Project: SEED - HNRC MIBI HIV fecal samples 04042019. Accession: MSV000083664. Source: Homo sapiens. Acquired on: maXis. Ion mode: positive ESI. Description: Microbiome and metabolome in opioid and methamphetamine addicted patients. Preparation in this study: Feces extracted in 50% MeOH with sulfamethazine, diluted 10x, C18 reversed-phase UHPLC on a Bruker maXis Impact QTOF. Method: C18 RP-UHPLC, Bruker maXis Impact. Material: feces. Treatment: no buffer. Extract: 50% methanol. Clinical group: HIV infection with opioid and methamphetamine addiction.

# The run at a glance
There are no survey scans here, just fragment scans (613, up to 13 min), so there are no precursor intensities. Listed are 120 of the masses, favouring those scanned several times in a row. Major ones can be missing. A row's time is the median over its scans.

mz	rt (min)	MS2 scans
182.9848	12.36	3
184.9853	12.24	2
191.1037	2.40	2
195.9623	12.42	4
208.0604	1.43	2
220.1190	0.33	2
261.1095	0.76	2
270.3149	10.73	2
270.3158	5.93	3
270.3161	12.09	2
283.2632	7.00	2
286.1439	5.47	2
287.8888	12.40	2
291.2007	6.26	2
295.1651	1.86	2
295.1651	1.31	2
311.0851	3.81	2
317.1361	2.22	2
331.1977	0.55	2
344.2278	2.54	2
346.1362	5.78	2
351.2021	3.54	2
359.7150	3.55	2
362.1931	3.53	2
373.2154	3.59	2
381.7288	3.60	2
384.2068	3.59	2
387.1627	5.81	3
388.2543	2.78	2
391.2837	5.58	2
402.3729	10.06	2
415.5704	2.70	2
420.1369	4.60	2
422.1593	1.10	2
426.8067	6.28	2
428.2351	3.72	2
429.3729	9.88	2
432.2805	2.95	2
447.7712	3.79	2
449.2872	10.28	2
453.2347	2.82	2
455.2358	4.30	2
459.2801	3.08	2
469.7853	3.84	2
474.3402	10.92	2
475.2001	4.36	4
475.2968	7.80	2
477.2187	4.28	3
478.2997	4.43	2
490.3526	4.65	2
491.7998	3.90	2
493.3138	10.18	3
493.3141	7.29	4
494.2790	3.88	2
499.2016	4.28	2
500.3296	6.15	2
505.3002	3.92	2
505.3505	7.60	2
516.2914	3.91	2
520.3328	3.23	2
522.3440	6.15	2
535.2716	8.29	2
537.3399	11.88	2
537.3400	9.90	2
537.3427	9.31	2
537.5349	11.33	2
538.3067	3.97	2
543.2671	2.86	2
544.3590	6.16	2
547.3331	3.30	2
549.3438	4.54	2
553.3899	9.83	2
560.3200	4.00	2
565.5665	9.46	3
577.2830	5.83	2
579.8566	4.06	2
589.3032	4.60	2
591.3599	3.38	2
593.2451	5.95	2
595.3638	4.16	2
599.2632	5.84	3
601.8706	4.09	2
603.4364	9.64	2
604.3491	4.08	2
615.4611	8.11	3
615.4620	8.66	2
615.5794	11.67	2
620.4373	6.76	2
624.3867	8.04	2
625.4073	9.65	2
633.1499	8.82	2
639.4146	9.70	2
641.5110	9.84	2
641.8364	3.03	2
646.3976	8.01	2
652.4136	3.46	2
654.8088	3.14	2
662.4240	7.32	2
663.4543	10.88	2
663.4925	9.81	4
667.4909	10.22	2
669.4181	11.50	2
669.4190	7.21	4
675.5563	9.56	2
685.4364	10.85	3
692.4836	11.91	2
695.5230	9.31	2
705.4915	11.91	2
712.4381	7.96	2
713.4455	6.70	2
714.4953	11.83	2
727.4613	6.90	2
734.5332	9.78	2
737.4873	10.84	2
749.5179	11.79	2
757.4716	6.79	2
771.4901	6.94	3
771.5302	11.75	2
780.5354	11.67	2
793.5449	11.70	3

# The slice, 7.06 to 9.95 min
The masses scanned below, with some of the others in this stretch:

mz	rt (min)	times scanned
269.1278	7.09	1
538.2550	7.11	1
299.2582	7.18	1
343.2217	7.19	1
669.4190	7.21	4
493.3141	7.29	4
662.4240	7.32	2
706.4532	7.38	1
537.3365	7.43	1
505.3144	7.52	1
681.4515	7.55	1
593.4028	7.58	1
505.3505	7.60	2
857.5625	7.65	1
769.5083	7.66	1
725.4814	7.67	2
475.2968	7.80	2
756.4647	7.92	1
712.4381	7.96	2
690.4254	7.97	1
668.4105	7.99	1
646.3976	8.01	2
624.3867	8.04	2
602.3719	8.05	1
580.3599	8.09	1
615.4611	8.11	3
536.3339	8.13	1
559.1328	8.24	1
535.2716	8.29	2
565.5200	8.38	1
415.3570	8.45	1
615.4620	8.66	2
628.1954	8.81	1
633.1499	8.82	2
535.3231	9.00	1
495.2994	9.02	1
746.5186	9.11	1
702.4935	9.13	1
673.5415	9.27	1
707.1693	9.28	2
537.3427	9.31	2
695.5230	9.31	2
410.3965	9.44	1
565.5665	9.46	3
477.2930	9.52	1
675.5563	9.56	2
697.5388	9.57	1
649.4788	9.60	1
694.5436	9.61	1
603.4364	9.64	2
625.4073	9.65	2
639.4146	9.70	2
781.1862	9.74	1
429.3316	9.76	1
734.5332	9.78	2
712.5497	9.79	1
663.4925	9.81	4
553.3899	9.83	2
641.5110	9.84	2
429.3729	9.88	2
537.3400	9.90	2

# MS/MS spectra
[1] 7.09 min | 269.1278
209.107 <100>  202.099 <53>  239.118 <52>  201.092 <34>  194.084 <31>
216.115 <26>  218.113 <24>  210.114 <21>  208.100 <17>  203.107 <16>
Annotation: Mass differences fit C2H4O2 to 209.107. Ranked ion formulas (unconfirmed): C16H17N2O2+ 0.61. Top candidate: [M+H]+ of C16H16N2O2. If C16H17N2O2+: fragments: 239.118 C15H15N2O+, 209.107 C14H13N2+, 203.107 C13H15O2+.

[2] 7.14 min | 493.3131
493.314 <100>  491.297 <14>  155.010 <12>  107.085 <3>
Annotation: Ion formula probably C26H46NaO7+.
Annotated peaks: 493.314 C26H46NaO7+ (precursor) | 107.085 C8H11+

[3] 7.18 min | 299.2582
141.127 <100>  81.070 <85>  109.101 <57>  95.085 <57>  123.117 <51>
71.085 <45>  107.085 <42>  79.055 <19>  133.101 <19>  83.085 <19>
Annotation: Tentatively 10-Oxooctadecanoic acid, CCCCCCCCC(=O)CCCCCCCCC(=O)O (C18H34O3, [M+H]+).
Annotated peaks: 141.127 C9H17O+ | 133.101 C10H13+ | 123.117 C9H15+ | 109.101 C8H13+ | 107.085 C8H11+ | 95.085 C7H11+ | 83.085 C6H11+ | 81.070 C6H9+ | 71.085 C5H11+
Chance of each structure for C18H34O3 [M+H]+: 10-Oxooctadecanoic acid, CCCCCCCCC(=O)CCCCCCCCC(=O)O: 65% | other: 35%

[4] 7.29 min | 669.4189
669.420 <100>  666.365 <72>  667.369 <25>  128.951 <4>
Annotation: Ion formula C34H62NaO11+; adduct and structure open. Another ion of the same compound would help confirm this.

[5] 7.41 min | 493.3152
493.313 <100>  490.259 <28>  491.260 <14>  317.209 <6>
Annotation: Ion formula probably C26H46NaO7+. Another ion of the same compound would help confirm this.

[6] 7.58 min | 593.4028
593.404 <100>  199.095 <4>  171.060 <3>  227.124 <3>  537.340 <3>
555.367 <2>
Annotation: Ion formula probably C32H58NaO8+.
Annotated peaks: 593.404 C32H58NaO8+ (precursor) | 537.340 C28H50NaO8+ (C4H8 lost) | 227.124 C10H20NaO4+ | 199.095 C10H15O4+

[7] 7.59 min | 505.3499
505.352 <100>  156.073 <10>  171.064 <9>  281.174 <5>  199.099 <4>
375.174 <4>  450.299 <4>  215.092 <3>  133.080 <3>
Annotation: Ion formula probably C28H50NaO6+. A better scan would help confirm this.

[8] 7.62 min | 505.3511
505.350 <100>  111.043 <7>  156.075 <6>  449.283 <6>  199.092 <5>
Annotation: Ion formula probably C28H50NaO6+. A better scan would help confirm this.

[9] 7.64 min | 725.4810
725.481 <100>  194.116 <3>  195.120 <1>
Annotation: Ion formula probably C38H70NaO11+. Another ion of the same compound would help confirm this.

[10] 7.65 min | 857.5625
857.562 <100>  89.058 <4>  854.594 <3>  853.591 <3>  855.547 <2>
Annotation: Ion formula probably C44H82NaO14+. Another ion of the same compound would help confirm this.

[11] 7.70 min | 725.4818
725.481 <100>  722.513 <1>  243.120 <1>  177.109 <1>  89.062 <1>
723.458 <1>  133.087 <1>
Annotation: Ion formula C38H70NaO11+; adduct and structure open. Another ion of the same compound would help confirm this.

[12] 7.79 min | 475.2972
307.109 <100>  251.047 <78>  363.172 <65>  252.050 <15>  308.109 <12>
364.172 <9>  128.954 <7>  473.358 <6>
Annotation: Ion C28H44O4P+, likely [M+H]+ of C28H43O4P; structure open.
Annotated peaks: 363.172 C20H28O4P+ | 307.109 C16H20O4P+ | 251.047 C12H12O4P+

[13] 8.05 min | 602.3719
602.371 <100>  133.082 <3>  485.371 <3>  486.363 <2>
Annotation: Ion formula probably C27H56NO13+. A better scan would help confirm this.

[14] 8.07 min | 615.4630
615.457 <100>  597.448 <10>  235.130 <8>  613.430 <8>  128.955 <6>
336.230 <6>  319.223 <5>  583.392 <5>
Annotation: Ion formula probably C36H64NaO6+. A better scan would help confirm this.
Annotated peaks: 615.457 C36H64NaO6+ (precursor) | 597.448 C36H62NaO5+ (H2O lost) | 336.230 C20H32O4+• | 319.223 C18H32NaO3+ | 235.130 C12H20NaO3+

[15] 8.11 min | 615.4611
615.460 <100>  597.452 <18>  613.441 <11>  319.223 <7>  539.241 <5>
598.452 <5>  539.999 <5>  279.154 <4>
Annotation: Ion C36H64NaO6+, likely [M+Na]+ of C36H64O6; structure open.

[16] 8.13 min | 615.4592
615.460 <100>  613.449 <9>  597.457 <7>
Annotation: Ion formula C36H64NaO6+; adduct and structure open. A better scan would help confirm this.

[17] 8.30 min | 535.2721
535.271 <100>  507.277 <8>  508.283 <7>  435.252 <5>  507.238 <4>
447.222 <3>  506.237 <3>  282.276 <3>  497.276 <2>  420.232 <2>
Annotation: Mass differences fit CO to 507.277, C2H4 to 507.238.

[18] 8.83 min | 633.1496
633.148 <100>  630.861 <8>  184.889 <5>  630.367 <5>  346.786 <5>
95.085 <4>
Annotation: Likely siloxane background ion. A better scan would help confirm this.

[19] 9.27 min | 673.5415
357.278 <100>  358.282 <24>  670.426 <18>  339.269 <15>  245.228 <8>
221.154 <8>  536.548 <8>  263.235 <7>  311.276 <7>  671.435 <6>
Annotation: Likely CCCCCCCCC=CCCCCCCCC(=O)OC1CCC2(C)C(C1)CC(O)C1C2CC(O)C2(C)C(C(C)CCC(=O)O)CCC12 or a close isomer (C42H72O6, [M+H]+). A better scan would help confirm this.
Annotated peaks: 357.278 C24H37O2+ | 221.154 C14H21O2+

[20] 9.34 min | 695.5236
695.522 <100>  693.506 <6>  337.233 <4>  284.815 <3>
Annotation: Elutes with scan 19, and the two masses fit one molecule, C42H72O6, as [M+H]+ there and [M+Na]+ here. That would make the ion C42H72NaO6+.

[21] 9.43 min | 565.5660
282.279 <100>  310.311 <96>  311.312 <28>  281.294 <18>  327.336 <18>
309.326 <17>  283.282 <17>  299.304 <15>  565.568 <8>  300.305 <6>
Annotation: Likely N-[2-(hexadecanoylamino)ethyl]octadecanamide, CCCCCCCCCCCCCCCCCC(=O)NCCNC(=O)CCCCCCCCCCCCCCC or a close isomer (C36H72N2O2, [M+H]+).
Annotated peaks: 565.568 C36H73N2O2+ (precursor) | 327.336 C20H43N2O+ | 310.311 C20H40NO+ | 309.326 C20H41N2+ | 299.304 C18H39N2O+ | 282.279 C18H36NO+ | 281.294 C18H37N2+

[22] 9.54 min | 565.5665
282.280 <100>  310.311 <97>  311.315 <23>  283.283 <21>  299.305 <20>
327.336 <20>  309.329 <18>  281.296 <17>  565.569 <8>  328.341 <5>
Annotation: Likely N-[2-(hexadecanoylamino)ethyl]octadecanamide, CCCCCCCCCCCCCCCCCC(=O)NCCNC(=O)CCCCCCCCCCCCCCC or a close isomer (C36H72N2O2, [M+H]+).
Annotated peaks: 565.569 C36H73N2O2+ (precursor) | 327.336 C20H43N2O+ | 310.311 C20H40NO+ | 299.305 C18H39N2O+ | 282.280 C18H36NO+

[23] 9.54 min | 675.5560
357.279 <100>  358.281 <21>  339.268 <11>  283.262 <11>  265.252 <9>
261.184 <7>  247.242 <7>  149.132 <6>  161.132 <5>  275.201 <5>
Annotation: Ion C42H75O6+, likely [M+H]+ of C42H74O6; structure open. Class: Steroids and steroid derivatives.
Annotated peaks: 357.279 C24H37O2+ | 339.268 C24H35O+ | 283.262 C18H35O2+ | 275.201 C18H27O2+ | 265.252 C18H33O+ | 261.184 C17H25O2+ | 247.242 C18H31+ | 161.132 C12H17+ | 149.132 C11H17+
Chance of each structure for C42H74O6 [M+H]+: CCCCCCC(O)CCCCCCCCCCC(=O)OC1CCC2(C)C(CCC3C2CC(O)C2(C)C(C(C)CCC(=O)O)CCC32)C1 (in silico): 8% | CCCCCCC(O)CCCCCCCCCCC(=O)OC1CCC2(C)C(C1)CC(O)C1C2CCC2(C)C(C(C)CCC(=O)O)CCC12 (in silico): 6% | other: 86%

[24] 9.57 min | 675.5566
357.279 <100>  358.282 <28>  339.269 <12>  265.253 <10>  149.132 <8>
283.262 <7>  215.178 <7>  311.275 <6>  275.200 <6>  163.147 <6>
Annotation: Ion C42H75O6+, likely [M+H]+ of C42H74O6; structure open.
Annotated peaks: 357.279 C24H37O2+ | 339.269 C24H35O+ | 283.262 C18H35O2+ | 275.200 C18H27O2+ | 265.253 C18H33O+ | 215.178 C16H23+ | 163.147 C12H19+ | 149.132 C11H17+
Chance of each structure for C42H74O6 [M+H]+: CCCCCCC(O)CCCCCCCCCCC(=O)OC1CCC2(C)C(CCC3C2CC(O)C2(C)C(C(C)CCC(=O)O)CCC32)C1 (in silico): 8% | CCCCCCC(O)CCCCCCCCCCC(=O)OC1CCC2(C)C(C1)CC(O)C1C2CCC2(C)C(C(C)CCC(=O)O)CCC12 (in silico): 6% | other: 86%

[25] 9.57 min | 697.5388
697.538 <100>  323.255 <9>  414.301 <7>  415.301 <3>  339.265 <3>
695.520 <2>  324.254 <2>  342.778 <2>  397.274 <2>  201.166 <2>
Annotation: Elutes with scan 23, and the two masses fit one molecule, C42H74O6, as [M+H]+ there and [M+Na]+ here. Going by this scan only: Ion formula probably C44H73O6+. Another ion of the same compound would help confirm this.

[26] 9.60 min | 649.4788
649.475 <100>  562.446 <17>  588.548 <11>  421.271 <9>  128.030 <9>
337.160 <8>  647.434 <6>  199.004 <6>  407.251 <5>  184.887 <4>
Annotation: Ion formula C35H66N2NaO7+; adduct and structure open. A better scan would help confirm this.

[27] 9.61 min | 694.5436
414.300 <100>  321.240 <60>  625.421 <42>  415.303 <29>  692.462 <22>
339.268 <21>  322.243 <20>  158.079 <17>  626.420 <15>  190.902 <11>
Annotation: Tentatively CCCCCC=CCC=CCCCCCCCC(=O)OC1CCC2(C)C(CCC3C2CC(O)C2(C)C(C(C)CCC(=O)NCC(=O)O)CCC32)C1 or a related isomer (C44H73NO6, [M+H-H2O]+). A better scan would help confirm this.
Annotated peaks: 414.300 C26H40NO3+ | 339.268 C24H35O+ | 321.240 C20H33O3+

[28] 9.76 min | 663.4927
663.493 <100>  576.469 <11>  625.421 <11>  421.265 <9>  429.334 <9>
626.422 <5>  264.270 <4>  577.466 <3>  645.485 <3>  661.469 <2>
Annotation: Ion C36H68N2NaO7+, likely [M+Na]+ of C36H68N2O7; structure open. A better scan would help confirm this.
Annotated peaks: 663.493 C36H68N2NaO7+ (precursor) | 429.334 C26H46NaO3+ | 421.265 C21H38N2NaO5+
Chance of each structure for C36H68N2O7 [M+Na]+: CC(C)CCCCCCCCCCCC(=O)OC(CCCCCCCCCCC(C)C)CC(=O)NCC(=O)NC(CO)C(=O)O: 28% | NAGlySer 15:0/16:0, CCCCCCCCCCCCCCC(=O)OC(CCCCCCCC)CCCCCCC(=O)NCC(=O)NC(CO)C(=O)O: 13% | Topostin D (D640), CCCCCCCCCCCCCC(CC(=O)NCC(=O)NC(CO)C(=O)O)OC(=O)CCCCCCCCCCCC(C)C: 10% | other: 49%

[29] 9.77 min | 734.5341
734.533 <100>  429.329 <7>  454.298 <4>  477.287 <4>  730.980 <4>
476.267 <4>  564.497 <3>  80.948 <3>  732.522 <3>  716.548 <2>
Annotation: Ion formula probably C44H73NNaO6+. A better scan would help confirm this.

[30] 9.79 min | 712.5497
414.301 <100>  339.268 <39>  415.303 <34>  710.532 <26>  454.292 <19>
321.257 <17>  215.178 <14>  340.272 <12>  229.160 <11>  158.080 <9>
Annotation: Tentatively CCCCCC=CCC=CCCCCCCCC(=O)OC1CCC2(C)C(CCC3C2CC(O)C2(C)C(C(C)CCC(=O)NCC(=O)O)CCC32)C1 or a related isomer (C44H73NO6, [M+H]+).
Annotated peaks: 454.292 C28H40NO4+ | 414.301 C26H40NO3+ | 339.268 C24H35O+ | 321.257 C24H33+ | 215.178 C16H23+ | 158.080 C7H12NO3+

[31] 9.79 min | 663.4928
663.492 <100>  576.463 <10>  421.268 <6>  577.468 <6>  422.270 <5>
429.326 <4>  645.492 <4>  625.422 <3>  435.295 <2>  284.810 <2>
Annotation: Ion formula C36H68N2NaO7+; adduct and structure open. A better scan would help confirm this.

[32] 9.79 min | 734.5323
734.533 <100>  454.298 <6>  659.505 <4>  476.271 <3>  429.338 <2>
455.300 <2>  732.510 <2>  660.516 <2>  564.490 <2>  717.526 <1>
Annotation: Appears at about the same time as scan 30, and the two masses fit one molecule, C44H73NO6, as [M+H]+ there and [M+Na]+ here. Without that clue: Ion formula probably C41H72N3O8+. A better scan would help confirm this.

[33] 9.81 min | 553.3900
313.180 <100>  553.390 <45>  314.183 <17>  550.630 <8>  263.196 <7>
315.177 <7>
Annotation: Ion C30H58NaO5S+, likely [M+Na]+ of C30H58O5S; structure open.
Annotated peaks: 553.390 C30H58NaO5S+ (precursor) | 313.180 C15H30NaO3S+ | 263.196 C15H28NaO2+
Chance of each structure for C30H58O5S [M+Na]+: Didodecyl 3,3'-sulphinylbispropionate, CCCCCCCCCCCCOC(=O)CC[S+]([O-])CCC(=O)OCCCCCCCCCCCC: 37% | other: 63%

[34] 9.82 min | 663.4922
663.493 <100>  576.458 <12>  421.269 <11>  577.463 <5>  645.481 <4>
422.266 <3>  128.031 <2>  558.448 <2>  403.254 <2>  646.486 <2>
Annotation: Tentatively Topostin D (D640), CCCCCCCCCCCCCC(CC(=O)NCC(=O)NC(CO)C(=O)O)OC(=O)CCCCCCCCCCCC(C)C or a related isomer (C36H68N2O7, [M+Na]+).
Annotated peaks: 663.493 C36H68N2NaO7+ (precursor) | 645.481 C36H66N2NaO6+ (H2O lost) | 403.254 C21H36N2NaO4+ | 128.031 C3H7NNaO3+

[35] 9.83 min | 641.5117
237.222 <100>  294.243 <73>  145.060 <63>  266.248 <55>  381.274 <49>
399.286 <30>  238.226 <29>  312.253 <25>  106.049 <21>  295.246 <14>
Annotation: Elutes with scan 34, and together they fit one molecule, C36H68N2O7, as [M+Na]+ there and [M+H]+ here. That would make the ion C36H69N2O7+.
Annotated peaks: 399.286 C21H39N2O5+ | 381.274 C21H37N2O4+ | 312.253 C18H34NO3+ | 294.243 C18H32NO2+ | 266.248 C17H32NO+ | 237.222 C16H29O+ | 145.060 C5H9N2O3+ | 106.049 C3H8NO3+
Chance of each structure for C36H68N2O7 [M+H]+: Topostin D (D640), CCCCCCCCCCCCCC(CC(=O)NCC(=O)NC(CO)C(=O)O)OC(=O)CCCCCCCCCCCC(C)C: 21% | CC(C)CCCCCCCCCCCC(=O)OC(CCCCCCCCCCC(C)C)CC(=O)NCC(=O)NC(CO)C(=O)O: 20% | NAGlySer 15:0/16:0, CCCCCCCCCCCCCCC(=O)OC(CCCCCCCC)CCCCCCC(=O)NCC(=O)NC(CO)C(=O)O: 13% | other: 46%

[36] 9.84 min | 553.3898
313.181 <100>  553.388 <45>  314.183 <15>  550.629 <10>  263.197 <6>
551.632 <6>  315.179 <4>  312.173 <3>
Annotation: Ion C30H58NaO5S+, likely [M+Na]+ of C30H58O5S; structure open.
Annotated peaks: 553.388 C30H58NaO5S+ (precursor) | 313.181 C15H30NaO3S+ | 263.197 C15H28NaO2+
Chance of each structure for C30H58O5S [M+Na]+: Didodecyl 3,3'-sulphinylbispropionate, CCCCCCCCCCCCOC(=O)CC[S+]([O-])CCC(=O)OCCCCCCCCCCCC: 37% | other: 63%

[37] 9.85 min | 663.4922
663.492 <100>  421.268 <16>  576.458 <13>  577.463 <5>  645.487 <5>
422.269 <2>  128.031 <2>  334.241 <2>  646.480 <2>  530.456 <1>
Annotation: Ion formula C36H68N2NaO7+; adduct and structure open. A better scan would help confirm this.

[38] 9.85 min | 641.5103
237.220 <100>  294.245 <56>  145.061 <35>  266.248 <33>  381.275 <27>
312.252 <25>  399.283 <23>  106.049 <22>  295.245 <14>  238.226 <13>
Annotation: Elutes with scan 34, and the two masses fit one molecule, C36H68N2O7, as [M+Na]+ there and [M+H]+ here. That would make the ion C36H69N2O7+.
Annotated peaks: 399.283 C21H39N2O5+ | 381.275 C21H37N2O4+ | 312.252 C18H34NO3+ | 266.248 C17H32NO+ | 237.220 C16H29O+ | 145.061 C5H9N2O3+ | 106.049 C3H8NO3+
Chance of each structure for C36H68N2O7 [M+H]+: Topostin D (D640), CCCCCCCCCCCCCC(CC(=O)NCC(=O)NC(CO)C(=O)O)OC(=O)CCCCCCCCCCCC(C)C: 21% | CC(C)CCCCCCCCCCCC(=O)OC(CCCCCCCCCCC(C)C)CC(=O)NCC(=O)NC(CO)C(=O)O: 20% | NAGlySer 15:0/16:0, CCCCCCCCCCCCCCC(=O)OC(CCCCCCCC)CCCCCCC(=O)NCC(=O)NC(CO)C(=O)O: 13% | other: 46%

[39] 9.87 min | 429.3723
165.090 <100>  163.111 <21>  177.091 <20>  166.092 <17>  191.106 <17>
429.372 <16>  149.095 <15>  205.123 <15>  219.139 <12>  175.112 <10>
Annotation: Ion formula C29H49O2+; adduct and structure open. Class: Prenol lipids. A better scan would help confirm this.
Annotated peaks: 429.372 C29H49O2+ (precursor) | 191.106 C12H15O2+ | 177.091 C11H13O2+ | 175.112 C12H15O+ | 165.090 C10H13O2+ | 163.111 C11H15O+ | 149.095 C10H13O+

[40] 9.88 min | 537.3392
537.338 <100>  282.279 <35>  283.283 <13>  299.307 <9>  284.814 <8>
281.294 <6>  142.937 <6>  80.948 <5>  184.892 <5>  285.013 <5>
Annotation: Ion formula probably C28H50NaO8+. Another ion of the same compound would help confirm this.

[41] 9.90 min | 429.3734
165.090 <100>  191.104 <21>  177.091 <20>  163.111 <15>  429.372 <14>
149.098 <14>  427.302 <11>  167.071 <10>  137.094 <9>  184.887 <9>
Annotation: Ion formula C29H49O2+; adduct and structure open. Class: Prenol lipids. A better scan would help confirm this.
Annotated peaks: 429.372 C29H49O2+ (precursor) | 177.091 C11H13O2+ | 165.090 C10H13O2+ | 163.111 C11H15O+

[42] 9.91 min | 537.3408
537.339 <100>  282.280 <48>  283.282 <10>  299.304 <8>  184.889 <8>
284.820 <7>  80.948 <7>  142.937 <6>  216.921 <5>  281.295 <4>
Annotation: Ion formula probably C28H50NaO8+. Another ion of the same compound would help confirm this.

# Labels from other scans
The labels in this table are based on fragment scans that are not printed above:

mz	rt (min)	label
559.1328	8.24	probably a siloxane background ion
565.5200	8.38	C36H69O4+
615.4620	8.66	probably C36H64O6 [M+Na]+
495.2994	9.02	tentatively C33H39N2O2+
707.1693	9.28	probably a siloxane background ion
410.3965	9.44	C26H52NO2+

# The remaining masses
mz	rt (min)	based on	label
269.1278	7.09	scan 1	unassigned
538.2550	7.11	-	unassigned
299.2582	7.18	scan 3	tentatively 10-Oxooctadecanoic acid, C18H34O3 [M+H]+
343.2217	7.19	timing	probably [M+2Na-H]+ of the molecule that gives 299.2582 (tentatively 10-Oxooctadecanoic acid)
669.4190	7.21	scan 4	probably C34H62NaO11+
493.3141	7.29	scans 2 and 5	tentatively C26H46NaO7+
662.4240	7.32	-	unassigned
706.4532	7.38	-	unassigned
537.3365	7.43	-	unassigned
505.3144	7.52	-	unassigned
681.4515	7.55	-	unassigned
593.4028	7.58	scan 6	tentatively C32H58NaO8+
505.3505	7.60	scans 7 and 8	tentatively C28H50NaO6+
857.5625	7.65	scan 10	tentatively C44H82NaO14+
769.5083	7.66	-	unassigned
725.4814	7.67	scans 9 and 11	tentatively C38H70NaO11+
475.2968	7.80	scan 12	probably C28H43O4P [M+H]+
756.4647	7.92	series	likely an ethoxylated polymer, in a series with steps of C2H4O
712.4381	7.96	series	likely an ethoxylated polymer, in a series with steps of C2H4O
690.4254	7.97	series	likely an ethoxylated polymer, in a series with steps of C2H4O
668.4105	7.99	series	likely an ethoxylated polymer, in a series with steps of C2H4O
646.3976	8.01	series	likely an ethoxylated polymer, in a series with steps of C2H4O
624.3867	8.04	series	likely an ethoxylated polymer, in a series with steps of C2H4O
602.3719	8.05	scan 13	tentatively C27H56NO13+, in a PEG-type series, so probably a contaminant
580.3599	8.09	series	likely an ethoxylated polymer, in a series with steps of C2H4O
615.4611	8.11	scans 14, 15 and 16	probably C36H64O6 [M+Na]+
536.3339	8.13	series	likely an ethoxylated polymer, in a series with steps of C2H4O
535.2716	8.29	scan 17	unassigned
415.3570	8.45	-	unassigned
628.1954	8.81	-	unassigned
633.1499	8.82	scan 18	probably a siloxane background ion
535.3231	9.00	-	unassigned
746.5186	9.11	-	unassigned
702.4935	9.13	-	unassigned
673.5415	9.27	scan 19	likely CCCCCCCCC=CCCCCCCCC(=O)OC1CCC2(C)C(C1)CC(O)C1C2CC(O)C2(C)C(C(C)CCC(=O)O)CCC12 or an isomer, C42H72O6 [M+H]+
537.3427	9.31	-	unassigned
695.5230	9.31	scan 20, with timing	probably [M+Na]+ of the molecule that gives 673.5415 (C42H72O6)
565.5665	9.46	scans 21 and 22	likely N-[2-(hexadecanoylamino)ethyl]octadecanamide or an isomer, C36H72N2O2 [M+H]+, usually a lab contaminant
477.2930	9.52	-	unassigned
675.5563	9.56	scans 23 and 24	probably C42H74O6 [M+H]+
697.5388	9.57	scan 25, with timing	tentatively C44H73O6+, though it may just be [M+Na]+ of the molecule that gives 675.5563 (C42H74O6)
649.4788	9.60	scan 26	probably C35H66N2NaO7+
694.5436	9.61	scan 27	tentatively CCCCCC=CCC=CCCCCCCCC(=O)OC1CCC2(C)C(CCC3C2CC(O)C2(C)C(C(C)CCC(=O)NCC(=O)O)CCC32)C1 or an isomer, C44H73NO6 [M+H-H2O]+
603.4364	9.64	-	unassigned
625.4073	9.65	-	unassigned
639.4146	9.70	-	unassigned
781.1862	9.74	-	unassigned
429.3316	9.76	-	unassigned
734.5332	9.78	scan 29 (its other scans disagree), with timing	probably [M+Na]+ of the molecule that gives 712.5497 (C44H73NO6)
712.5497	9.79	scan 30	tentatively CCCCCC=CCC=CCCCCCCCC(=O)OC1CCC2(C)C(CCC3C2CC(O)C2(C)C(C(C)CCC(=O)NCC(=O)O)CCC32)C1 or an isomer, C44H73NO6 [M+H]+
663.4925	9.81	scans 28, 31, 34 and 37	tentatively Topostin D (D640) or an isomer, C36H68N2O7 [M+Na]+
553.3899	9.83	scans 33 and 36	probably C30H58O5S [M+Na]+
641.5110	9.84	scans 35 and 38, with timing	probably [M+H]+ of the molecule that gives 663.4925 (tentatively Topostin D (D640) or an isomer)
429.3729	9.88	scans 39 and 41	probably C29H49O2+
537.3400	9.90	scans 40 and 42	tentatively C28H50NaO8+

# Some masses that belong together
- At 7.18 min, 2 masses probably come from one molecule, tentatively 10-Oxooctadecanoic acid (C18H34O3): 299.2582 [M+H]+ and 343.2217 [M+2Na-H]+.
- At 9.27 min, 2 masses probably come from one molecule, likely CCCCCCCCC=CCCCCCCCC(=O)OC1CCC2(C)C(C1)CC(O)C1C2CC(O)C2(C)C(C(C)CCC(=O)O)CCC12 or an isomer (C42H72O6): 673.5415 [M+H]+ and 695.5230 [M+Na]+.
- At 9.79 min, 2 masses probably come from one molecule, tentatively CCCCCC=CCC=CCCCCCCCC(=O)OC1CCC2(C)C(CCC3C2CC(O)C2(C)C(C(C)CCC(=O)NCC(=O)O)CCC32)C1 or an isomer (C44H73NO6): 712.5497 [M+H]+ and 734.5332 [M+Na]+.
- At 9.81 min, 2 masses probably come from one molecule, tentatively Topostin D (D640) or an isomer (C36H68N2O7): 663.4925 [M+Na]+ and 641.5110 [M+H]+.